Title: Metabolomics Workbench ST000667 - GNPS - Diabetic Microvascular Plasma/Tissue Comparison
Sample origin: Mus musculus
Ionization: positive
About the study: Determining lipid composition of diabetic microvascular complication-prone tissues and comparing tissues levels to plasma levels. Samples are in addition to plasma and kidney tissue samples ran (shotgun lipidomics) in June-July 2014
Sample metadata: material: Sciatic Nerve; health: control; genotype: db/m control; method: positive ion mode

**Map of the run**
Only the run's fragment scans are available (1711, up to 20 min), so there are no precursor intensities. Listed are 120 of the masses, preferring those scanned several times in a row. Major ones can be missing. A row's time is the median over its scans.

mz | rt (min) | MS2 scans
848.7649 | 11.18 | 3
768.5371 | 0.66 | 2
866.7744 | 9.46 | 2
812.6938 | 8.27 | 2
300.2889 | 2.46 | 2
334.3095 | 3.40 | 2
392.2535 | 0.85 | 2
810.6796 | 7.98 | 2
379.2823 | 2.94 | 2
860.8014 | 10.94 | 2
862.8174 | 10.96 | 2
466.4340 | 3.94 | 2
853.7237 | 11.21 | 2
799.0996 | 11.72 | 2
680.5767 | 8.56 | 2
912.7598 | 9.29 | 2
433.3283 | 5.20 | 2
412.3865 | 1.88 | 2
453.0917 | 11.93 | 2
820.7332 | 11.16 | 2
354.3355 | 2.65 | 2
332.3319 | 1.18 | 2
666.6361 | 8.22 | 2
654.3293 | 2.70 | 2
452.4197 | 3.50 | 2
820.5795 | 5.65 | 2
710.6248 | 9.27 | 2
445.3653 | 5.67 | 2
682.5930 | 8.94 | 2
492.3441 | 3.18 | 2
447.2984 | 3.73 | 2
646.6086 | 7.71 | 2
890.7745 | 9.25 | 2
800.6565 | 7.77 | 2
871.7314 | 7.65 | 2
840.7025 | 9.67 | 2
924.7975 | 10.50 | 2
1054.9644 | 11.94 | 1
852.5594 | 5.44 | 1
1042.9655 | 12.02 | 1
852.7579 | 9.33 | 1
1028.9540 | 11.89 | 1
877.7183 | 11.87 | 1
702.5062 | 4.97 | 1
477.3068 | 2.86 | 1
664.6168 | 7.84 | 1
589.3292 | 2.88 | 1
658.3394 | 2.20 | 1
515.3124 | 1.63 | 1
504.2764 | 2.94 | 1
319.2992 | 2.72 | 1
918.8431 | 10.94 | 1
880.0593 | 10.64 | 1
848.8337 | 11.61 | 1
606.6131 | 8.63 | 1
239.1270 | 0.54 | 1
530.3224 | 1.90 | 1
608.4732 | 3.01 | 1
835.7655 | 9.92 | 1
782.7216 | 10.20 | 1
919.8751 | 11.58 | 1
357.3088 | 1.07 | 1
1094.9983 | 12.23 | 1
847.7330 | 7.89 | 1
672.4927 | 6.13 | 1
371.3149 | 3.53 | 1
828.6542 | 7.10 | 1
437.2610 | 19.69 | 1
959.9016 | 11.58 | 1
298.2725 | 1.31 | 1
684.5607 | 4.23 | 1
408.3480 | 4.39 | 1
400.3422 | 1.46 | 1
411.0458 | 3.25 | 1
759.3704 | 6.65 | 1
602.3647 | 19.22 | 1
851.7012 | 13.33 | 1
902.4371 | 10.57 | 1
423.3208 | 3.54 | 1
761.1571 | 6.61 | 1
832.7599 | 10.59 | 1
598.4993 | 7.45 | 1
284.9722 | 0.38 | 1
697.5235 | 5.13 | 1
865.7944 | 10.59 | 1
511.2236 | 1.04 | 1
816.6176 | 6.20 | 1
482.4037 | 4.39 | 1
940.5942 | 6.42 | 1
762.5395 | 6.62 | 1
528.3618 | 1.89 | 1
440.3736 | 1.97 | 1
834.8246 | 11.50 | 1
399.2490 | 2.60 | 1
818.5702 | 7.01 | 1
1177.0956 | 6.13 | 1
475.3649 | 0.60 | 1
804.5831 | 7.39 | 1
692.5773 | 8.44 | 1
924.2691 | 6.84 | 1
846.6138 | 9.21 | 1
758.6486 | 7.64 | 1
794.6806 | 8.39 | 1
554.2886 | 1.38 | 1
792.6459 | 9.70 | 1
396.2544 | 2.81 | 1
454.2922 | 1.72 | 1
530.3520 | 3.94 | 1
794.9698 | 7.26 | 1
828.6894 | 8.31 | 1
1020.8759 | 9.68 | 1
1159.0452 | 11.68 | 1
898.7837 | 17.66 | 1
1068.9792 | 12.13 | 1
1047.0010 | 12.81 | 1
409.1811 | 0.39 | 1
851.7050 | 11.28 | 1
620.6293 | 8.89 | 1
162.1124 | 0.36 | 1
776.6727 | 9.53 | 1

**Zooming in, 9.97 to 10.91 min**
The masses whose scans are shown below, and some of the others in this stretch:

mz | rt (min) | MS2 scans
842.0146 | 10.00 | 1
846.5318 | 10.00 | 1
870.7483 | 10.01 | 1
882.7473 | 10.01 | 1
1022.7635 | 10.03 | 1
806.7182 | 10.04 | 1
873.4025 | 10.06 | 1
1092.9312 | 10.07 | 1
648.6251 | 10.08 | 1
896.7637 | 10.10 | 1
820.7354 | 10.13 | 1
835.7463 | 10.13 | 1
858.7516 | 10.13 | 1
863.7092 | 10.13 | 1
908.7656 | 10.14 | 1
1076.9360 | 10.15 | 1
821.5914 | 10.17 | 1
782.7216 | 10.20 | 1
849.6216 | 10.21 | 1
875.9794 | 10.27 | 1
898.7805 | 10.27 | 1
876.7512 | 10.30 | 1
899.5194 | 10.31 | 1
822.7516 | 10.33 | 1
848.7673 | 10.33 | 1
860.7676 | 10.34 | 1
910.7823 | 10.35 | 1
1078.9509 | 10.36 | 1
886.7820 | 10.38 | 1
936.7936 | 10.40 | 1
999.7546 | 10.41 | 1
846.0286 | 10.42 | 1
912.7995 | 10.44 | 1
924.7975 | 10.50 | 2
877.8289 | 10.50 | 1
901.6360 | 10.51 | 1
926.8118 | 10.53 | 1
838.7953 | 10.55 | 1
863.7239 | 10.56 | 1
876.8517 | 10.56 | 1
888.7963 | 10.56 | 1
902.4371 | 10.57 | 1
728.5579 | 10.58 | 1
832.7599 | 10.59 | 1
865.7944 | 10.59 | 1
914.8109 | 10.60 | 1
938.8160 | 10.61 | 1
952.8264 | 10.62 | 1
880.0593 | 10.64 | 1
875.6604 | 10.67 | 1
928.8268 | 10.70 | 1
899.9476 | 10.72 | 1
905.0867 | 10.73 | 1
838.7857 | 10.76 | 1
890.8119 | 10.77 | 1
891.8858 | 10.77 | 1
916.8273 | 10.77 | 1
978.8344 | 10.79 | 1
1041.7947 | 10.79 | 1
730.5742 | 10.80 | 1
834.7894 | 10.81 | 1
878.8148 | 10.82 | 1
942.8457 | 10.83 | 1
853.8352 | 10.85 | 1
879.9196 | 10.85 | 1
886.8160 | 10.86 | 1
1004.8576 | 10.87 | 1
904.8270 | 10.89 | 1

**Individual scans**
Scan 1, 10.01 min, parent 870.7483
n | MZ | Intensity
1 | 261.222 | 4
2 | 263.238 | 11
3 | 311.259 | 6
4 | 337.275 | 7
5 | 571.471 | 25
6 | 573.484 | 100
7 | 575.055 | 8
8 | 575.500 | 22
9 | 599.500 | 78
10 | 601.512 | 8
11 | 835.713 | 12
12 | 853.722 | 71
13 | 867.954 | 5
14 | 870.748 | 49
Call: Composition C55H100NO6+; not identified further.

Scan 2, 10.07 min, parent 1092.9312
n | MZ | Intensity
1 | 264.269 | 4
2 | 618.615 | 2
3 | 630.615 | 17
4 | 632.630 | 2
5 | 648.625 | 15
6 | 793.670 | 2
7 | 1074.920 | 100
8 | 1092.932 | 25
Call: Composition C66H126NO10+; not identified further.

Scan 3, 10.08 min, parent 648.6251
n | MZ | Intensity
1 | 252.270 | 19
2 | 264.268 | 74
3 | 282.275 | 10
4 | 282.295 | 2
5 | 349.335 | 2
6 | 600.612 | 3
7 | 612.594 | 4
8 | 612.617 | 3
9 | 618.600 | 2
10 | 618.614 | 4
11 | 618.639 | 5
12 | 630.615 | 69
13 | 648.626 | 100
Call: C42H82NO3+; most likely C42H81NO3 as [M+H]+. No structure assigned. Estimated probability 0.98. Class: Sphingolipids.
Assigned peaks:
  252.270 = C17H34N+
  264.268 = C18H34N+
  600.612 = C41H78NO+ (loss of CH4O2)
  630.615 = C42H80NO2+ (loss of H2O)
  648.626 = C42H82NO3+ precursor

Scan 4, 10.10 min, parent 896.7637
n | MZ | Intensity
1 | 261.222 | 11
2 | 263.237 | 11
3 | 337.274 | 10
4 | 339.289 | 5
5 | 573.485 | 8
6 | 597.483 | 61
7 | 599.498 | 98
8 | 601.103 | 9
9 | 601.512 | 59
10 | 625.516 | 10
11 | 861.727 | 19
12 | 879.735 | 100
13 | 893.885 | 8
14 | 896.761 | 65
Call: Formula only (level 4): ion C57H102NO6+; adduct uncertain.
Assigned peaks:
  261.222 = C18H29O+
  263.237 = C18H31O+
  337.274 = C21H37O3+
  339.289 = C21H39O3+
  573.485 = C37H65O4+
  601.512 = C38H67NO4+•
  625.516 = C41H69O4+

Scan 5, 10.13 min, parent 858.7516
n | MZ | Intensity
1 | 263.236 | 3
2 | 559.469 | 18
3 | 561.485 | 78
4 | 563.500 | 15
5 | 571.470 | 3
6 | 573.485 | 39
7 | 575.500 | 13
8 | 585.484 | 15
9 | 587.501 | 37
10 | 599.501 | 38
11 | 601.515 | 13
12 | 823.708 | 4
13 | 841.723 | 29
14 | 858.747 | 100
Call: Formula only (level 4): ion C54H100NO6+; adduct uncertain.
Assigned peaks:
  559.469 = C36H63O4+
  561.485 = C36H65O4+
  563.500 = C36H67O4+
  573.485 = C37H65O4+
  587.501 = C38H67O4+
  599.501 = C39H67O4+
  858.747 = C54H100NO6+ precursor

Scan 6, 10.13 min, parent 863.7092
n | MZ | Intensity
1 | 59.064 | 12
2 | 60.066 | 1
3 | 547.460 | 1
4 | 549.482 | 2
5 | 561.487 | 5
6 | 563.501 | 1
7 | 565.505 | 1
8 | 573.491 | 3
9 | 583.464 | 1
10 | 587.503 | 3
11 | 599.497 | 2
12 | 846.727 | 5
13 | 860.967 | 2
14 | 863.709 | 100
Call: Ion formula probably C56H95O6+. This ion alone may not settle the call.

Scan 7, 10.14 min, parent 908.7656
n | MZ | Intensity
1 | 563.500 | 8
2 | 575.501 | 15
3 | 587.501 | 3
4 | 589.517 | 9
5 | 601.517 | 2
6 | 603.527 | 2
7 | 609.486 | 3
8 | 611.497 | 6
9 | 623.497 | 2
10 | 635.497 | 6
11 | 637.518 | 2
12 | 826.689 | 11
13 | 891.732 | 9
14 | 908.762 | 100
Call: Precursor ion composition C58H102NO6+; no structure assigned.
Assigned peaks:
  575.501 = C37H67O4+
  587.501 = C38H67O4+
  589.517 = C38H69O4+
  601.517 = C39H69O4+
  603.527 = C38H69NO4+•
  609.486 = C40H65O4+
  623.497 = C40H65NO4+•
  635.497 = C41H65NO4+•
  637.518 = C42H69O4+
  826.689 = C52H92NO6+ (loss of C6H10)
  908.762 = C58H102NO6+ precursor

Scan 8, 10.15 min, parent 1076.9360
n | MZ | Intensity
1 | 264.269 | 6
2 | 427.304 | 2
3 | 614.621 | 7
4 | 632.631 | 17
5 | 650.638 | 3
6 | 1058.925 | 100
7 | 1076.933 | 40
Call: Composition C66H126NO9+; not identified further.

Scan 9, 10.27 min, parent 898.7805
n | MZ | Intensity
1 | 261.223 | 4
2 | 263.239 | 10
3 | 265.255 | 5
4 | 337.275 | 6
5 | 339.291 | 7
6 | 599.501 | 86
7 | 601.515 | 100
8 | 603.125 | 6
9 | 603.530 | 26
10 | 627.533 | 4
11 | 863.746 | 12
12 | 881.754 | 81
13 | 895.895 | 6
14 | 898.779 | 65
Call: Level 4: C57H104NO6+.
Assigned peaks:
  263.239 = C18H31O+
  265.255 = C18H33O+
  337.275 = C21H37O3+
  339.291 = C21H39O3+
  599.501 = C39H67O4+
  627.533 = C41H71O4+
  863.746 = C57H99O5+ (loss of H2O + NH3)
  898.779 = C57H104NO6+ precursor

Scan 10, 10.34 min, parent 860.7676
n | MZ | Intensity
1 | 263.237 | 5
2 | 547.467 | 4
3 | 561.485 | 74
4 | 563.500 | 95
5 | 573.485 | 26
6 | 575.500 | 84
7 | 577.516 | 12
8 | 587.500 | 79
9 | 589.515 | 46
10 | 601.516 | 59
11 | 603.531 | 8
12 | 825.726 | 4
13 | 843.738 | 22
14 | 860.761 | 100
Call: Level 4: C54H102NO6+.
Assigned peaks:
  263.237 = C18H31O+
  561.485 = C36H65O4+
  573.485 = C37H65O4+
  601.516 = C39H69O4+

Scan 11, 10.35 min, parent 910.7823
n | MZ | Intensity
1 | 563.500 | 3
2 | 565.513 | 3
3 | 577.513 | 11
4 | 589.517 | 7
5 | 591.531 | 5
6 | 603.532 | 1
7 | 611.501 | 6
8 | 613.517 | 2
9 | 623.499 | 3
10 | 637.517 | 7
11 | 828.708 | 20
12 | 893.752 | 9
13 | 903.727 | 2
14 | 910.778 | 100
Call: The ion is best explained as C58H104NO6+.
Assigned peaks:
  563.500 = C36H67O4+
  589.517 = C38H69O4+
  603.532 = C39H71O4+
  611.501 = C40H67O4+
  613.517 = C40H69O4+
  637.517 = C42H69O4+
  828.708 = C52H94NO6+ (loss of C6H10)
  910.778 = C58H104NO6+ precursor

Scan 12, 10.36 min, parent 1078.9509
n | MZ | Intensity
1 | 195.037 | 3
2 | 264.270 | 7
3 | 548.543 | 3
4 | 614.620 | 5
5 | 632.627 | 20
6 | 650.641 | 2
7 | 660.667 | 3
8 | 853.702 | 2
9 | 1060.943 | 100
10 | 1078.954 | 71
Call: C66H128NO9+; most likely C66H127NO9 as [M+H]+. No structure assigned. Estimated probability 0.94. Class: Sphingolipids.
Chance of each structure for C66H127NO9 [M+H]+:
  CCCCCCCCCCCCCC=CC(O)C(COC1OC(CO)C(O)C(O)C1OC(=O)CCCCCCCCCCCCCCCCC)NC(=O)CCCCCCCCCCCCCCCCCCCCCCC (in silico): 15%
  CCCCCCCCCCCCCC=CC(O)C(COC1OC(COC(=O)CCCCCCCCCCCCCCCCC)C(O)C(O)C1O)NC(=O)CCCCCCCCCCCCCCCCCCCCCCC (in silico): 8%
  none of these: 77%
Assigned peaks:
  264.270 = C18H34N+
  614.620 = C42H80NO+
  1060.943 = C66H126NO8+ (loss of H2O)
  1078.954 = C66H128NO9+ precursor

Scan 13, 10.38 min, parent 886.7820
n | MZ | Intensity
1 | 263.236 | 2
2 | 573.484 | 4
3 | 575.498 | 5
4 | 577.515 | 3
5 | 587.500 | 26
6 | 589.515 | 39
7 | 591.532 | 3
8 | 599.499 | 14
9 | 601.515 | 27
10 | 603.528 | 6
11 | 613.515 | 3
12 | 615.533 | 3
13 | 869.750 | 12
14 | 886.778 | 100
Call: Precursor ion composition C56H104NO6+; no structure assigned.
Assigned peaks:
  263.236 = C18H31O+
  591.532 = C38H71O4+
  603.528 = C38H69NO4+•
  615.533 = C40H71O4+
  886.778 = C56H104NO6+ precursor

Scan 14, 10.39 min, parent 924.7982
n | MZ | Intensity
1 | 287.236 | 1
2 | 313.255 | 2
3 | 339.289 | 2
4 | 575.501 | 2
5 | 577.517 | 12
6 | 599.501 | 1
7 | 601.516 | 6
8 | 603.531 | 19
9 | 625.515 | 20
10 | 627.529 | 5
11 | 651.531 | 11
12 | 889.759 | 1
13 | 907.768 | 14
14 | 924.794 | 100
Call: Precursor ion composition C59H106NO6+; no structure assigned.
Assigned peaks:
  287.236 = C20H31O+
  313.255 = C22H33O+
  339.289 = C21H39O3+
  575.501 = C37H67O4+
  577.517 = C37H69O4+
  599.501 = C39H67O4+
  924.794 = C59H106NO6+ precursor

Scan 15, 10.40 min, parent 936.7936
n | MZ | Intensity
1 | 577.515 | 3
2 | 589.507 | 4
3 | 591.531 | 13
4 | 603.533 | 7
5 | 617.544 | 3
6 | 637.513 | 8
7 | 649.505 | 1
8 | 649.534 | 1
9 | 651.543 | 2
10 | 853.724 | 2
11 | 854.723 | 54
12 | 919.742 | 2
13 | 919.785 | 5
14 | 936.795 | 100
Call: Composition C60H106NO6+; not identified further. Estimated probability 0.93. Class: Glycerolipids.
Assigned peaks:
  603.533 = C39H71O4+
  854.723 = C54H96NO6+ (loss of C6H10)
  936.795 = C60H106NO6+ precursor

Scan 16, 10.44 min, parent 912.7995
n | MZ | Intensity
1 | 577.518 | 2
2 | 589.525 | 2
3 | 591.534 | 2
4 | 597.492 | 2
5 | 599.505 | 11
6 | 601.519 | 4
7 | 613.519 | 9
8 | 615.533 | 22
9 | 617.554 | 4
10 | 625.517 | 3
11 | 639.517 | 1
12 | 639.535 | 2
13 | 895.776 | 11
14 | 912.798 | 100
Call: Lipid: TG 55:5 (C58H102O6, [M+NH4]+).
Assigned peaks:
  577.518 = C37H69O4+
  589.525 = C38H69O4+
  591.534 = C38H71O4+
  597.492 = C39H65O4+
  599.505 = C39H67O4+
  601.519 = C39H69O4+
  613.519 = C40H69O4+
  615.533 = C40H71O4+
  617.554 = C40H73O4+
  625.517 = C41H69O4+
  639.535 = C42H71O4+
  895.776 = C58H103O6+ (loss of NH3)
  912.798 = C58H106NO6+ precursor

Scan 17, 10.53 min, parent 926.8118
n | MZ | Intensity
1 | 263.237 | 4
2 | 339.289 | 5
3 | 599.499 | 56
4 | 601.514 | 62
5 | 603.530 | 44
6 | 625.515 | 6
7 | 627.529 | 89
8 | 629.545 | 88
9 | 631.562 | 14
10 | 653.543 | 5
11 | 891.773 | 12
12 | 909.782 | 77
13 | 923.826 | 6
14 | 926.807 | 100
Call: Ion formula probably C59H106NO6+. What was isolated is the M+2 isotope of that ion.

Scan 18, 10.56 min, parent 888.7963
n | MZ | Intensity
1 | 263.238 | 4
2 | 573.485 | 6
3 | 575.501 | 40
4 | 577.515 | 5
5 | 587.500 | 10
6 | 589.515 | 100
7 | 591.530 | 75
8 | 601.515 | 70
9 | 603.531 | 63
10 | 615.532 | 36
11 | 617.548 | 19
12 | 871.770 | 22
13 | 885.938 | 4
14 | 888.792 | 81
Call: Level 4: C56H106NO6+.
Assigned peaks:
  263.238 = C18H31O+
  573.485 = C37H65O4+
  575.501 = C37H67O4+
  615.532 = C40H71O4+
  617.548 = C40H73O4+

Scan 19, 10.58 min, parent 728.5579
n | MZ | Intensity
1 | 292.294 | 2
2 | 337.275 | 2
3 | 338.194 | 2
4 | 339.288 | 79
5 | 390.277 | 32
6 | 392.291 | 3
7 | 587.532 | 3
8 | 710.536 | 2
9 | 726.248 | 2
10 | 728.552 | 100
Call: C41H78NO7P, [M+H]+: PE O-36:3 or an isomer (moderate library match). (ether phosphatidylethanolamine).
Assigned peaks:
  337.275 = C21H37O3+
  339.288 = C21H39O3+
  390.277 = C20H41NO4P+
  728.552 = C41H79NO7P+ precursor

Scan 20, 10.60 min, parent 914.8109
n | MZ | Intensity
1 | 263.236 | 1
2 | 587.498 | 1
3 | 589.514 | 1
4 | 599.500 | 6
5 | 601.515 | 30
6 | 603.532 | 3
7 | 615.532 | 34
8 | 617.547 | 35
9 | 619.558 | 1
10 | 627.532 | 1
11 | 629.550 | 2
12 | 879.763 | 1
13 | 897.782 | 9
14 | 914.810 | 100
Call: Precursor ion composition C58H108NO6+; no structure assigned.
Assigned peaks:
  603.532 = C39H71O4+
  615.532 = C40H71O4+
  629.550 = C41H73O4+
  914.810 = C58H108NO6+ precursor

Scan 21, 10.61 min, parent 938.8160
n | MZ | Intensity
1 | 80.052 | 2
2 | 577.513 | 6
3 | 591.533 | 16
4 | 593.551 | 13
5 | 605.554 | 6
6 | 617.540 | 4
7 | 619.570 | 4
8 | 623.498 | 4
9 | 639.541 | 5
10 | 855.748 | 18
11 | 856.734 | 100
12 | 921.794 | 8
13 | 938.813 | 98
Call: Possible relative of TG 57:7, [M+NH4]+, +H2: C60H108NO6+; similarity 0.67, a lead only.

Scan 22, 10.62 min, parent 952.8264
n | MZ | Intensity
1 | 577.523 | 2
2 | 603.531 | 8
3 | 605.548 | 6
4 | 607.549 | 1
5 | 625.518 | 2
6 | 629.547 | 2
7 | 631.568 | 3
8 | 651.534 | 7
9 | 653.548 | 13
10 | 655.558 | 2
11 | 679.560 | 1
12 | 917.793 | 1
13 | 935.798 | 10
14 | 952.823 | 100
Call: Formula only (level 4): ion C61H110NO6+; adduct uncertain.
Assigned peaks:
  577.523 = C37H69O4+
  605.548 = C39H73O4+
  607.549 = C42H71O2+
  625.518 = C41H69O4+
  631.568 = C41H75O4+
  651.534 = C43H71O4+
  653.548 = C43H73O4+
  655.558 = C42H73NO4+•
  679.560 = C44H73NO4+•
  917.793 = C61H105O5+ (loss of H2O + NH3)

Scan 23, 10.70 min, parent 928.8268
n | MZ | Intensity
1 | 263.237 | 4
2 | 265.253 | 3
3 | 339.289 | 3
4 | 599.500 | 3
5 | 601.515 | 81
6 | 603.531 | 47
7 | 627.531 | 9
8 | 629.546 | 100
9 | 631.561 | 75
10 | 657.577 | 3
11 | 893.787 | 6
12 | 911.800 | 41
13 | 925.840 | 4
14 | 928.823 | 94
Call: The ion is best explained as C59H110NO6+.
Assigned peaks:
  627.531 = C41H71O4+

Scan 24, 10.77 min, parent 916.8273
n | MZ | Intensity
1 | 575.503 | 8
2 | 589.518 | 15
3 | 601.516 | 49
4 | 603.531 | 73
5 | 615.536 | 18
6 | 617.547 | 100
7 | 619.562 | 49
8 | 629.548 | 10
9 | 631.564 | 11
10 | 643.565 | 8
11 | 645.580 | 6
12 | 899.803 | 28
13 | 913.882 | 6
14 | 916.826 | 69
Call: Level 3: TG 55:3 | C58H106O6 | [M+NH4]+.
Assigned peaks:
  575.503 = C37H67O4+
  589.518 = C38H69O4+
  601.516 = C39H69O4+
  615.536 = C40H71O4+
  629.548 = C41H73O4+
  631.564 = C41H75O4+
  643.565 = C42H75O4+
  645.580 = C42H77O4+
  899.803 = C58H107O6+ (loss of NH3)
  916.826 = C58H110NO6+ precursor

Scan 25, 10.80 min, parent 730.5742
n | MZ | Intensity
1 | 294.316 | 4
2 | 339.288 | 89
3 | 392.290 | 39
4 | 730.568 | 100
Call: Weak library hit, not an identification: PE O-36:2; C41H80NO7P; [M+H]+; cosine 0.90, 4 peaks. Candidate ion formulas, none certain: C41H81NO7P+ 0.43.

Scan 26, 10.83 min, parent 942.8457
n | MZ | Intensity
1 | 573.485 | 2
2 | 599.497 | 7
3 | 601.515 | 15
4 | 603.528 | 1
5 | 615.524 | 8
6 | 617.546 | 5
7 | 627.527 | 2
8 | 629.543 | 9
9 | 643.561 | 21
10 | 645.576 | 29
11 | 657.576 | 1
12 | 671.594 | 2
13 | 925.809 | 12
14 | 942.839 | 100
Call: Precursor ion composition C60H112NO6+; no structure assigned.
Assigned peaks:
  573.485 = C37H65O4+
  615.524 = C39H69NO4+•
  629.543 = C40H71NO4+•
  671.594 = C44H79O4+
  942.839 = C60H112NO6+ precursor

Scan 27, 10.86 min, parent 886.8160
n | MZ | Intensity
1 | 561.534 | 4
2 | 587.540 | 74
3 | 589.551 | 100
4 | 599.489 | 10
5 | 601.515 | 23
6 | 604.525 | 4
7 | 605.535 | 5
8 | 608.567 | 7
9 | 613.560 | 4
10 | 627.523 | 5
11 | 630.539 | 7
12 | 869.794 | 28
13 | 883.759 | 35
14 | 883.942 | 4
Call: Composition C57H108NO5+; not identified further. A better scan would help confirm this.

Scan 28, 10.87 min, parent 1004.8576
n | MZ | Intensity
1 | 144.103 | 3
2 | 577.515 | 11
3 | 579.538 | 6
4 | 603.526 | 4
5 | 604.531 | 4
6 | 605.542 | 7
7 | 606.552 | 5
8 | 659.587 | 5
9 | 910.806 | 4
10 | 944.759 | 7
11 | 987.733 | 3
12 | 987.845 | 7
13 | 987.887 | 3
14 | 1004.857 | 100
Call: Ion formula probably C65H114NO6+. Estimated probability 0.69.
Assigned peaks:
  579.538 = C37H71O4+
  603.526 = C38H69NO4+•
  604.531 = C38H70NO4+
  605.542 = C38H71NO4+•
  659.587 = C42H77NO4+•
  910.806 = C62H104NO3+
  987.845 = C65H111O6+ (loss of NH3)
  1004.857 = C65H114NO6+ precursor

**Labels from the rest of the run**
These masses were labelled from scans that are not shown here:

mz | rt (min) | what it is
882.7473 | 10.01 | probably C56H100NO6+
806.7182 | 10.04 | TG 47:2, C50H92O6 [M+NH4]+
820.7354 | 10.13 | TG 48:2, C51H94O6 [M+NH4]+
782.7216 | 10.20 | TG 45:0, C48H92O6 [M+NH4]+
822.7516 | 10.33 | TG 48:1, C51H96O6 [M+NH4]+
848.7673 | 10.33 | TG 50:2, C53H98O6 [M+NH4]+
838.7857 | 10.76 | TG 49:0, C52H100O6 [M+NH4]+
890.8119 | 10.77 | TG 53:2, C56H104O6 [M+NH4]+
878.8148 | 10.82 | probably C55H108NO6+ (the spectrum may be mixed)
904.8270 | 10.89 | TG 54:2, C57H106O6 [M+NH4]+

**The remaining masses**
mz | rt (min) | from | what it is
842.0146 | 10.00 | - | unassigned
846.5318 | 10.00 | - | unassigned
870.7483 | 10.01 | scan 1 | probably C55H100NO6+
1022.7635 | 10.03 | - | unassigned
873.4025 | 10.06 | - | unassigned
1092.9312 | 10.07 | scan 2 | probably C66H126NO10+
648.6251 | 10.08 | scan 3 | probably C42H81NO3 [M+H]+
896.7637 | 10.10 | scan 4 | C57H102NO6+
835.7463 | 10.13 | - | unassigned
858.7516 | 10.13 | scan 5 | C54H100NO6+
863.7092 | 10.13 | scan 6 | tentatively C56H95O6+
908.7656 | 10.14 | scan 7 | C58H102NO6+
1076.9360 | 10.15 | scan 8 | probably C66H126NO9+
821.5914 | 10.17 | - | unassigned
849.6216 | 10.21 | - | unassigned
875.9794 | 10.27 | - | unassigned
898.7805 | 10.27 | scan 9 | C57H104NO6+
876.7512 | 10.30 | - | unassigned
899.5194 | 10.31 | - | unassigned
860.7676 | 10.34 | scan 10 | C54H102NO6+
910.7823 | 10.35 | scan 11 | C58H104NO6+
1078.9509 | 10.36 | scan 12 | probably C66H127NO9 [M+H]+
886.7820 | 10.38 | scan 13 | C56H104NO6+
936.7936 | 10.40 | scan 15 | C60H106NO6+
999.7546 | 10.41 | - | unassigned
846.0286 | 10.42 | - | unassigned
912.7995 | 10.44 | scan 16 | TG 55:5, C58H102O6 [M+NH4]+
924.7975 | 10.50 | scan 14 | C59H106NO6+
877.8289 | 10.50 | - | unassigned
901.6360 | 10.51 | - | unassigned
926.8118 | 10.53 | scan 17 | perhaps an isotope peak of C59H106NO6+
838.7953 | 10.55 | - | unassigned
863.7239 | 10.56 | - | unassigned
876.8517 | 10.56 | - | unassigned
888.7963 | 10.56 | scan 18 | C56H106NO6+
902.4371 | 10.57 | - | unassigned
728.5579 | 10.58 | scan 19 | tentatively PE O-36:3 or an isomer, C41H78NO7P [M+H]+
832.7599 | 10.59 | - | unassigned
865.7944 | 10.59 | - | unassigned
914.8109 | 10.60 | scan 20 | C58H108NO6+
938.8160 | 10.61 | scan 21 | unassigned
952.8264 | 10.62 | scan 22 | C61H110NO6+
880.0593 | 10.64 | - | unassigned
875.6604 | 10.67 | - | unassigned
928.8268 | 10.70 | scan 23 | C59H110NO6+
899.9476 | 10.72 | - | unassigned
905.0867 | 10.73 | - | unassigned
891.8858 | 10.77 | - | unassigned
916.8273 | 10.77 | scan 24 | TG 55:3, C58H106O6 [M+NH4]+
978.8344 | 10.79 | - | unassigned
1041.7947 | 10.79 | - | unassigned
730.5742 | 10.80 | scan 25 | unassigned
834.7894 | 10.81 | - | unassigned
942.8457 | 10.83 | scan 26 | C60H112NO6+
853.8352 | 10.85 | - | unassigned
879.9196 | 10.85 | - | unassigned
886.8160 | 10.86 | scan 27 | probably C57H108NO5+
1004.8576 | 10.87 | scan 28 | tentatively C65H114NO6+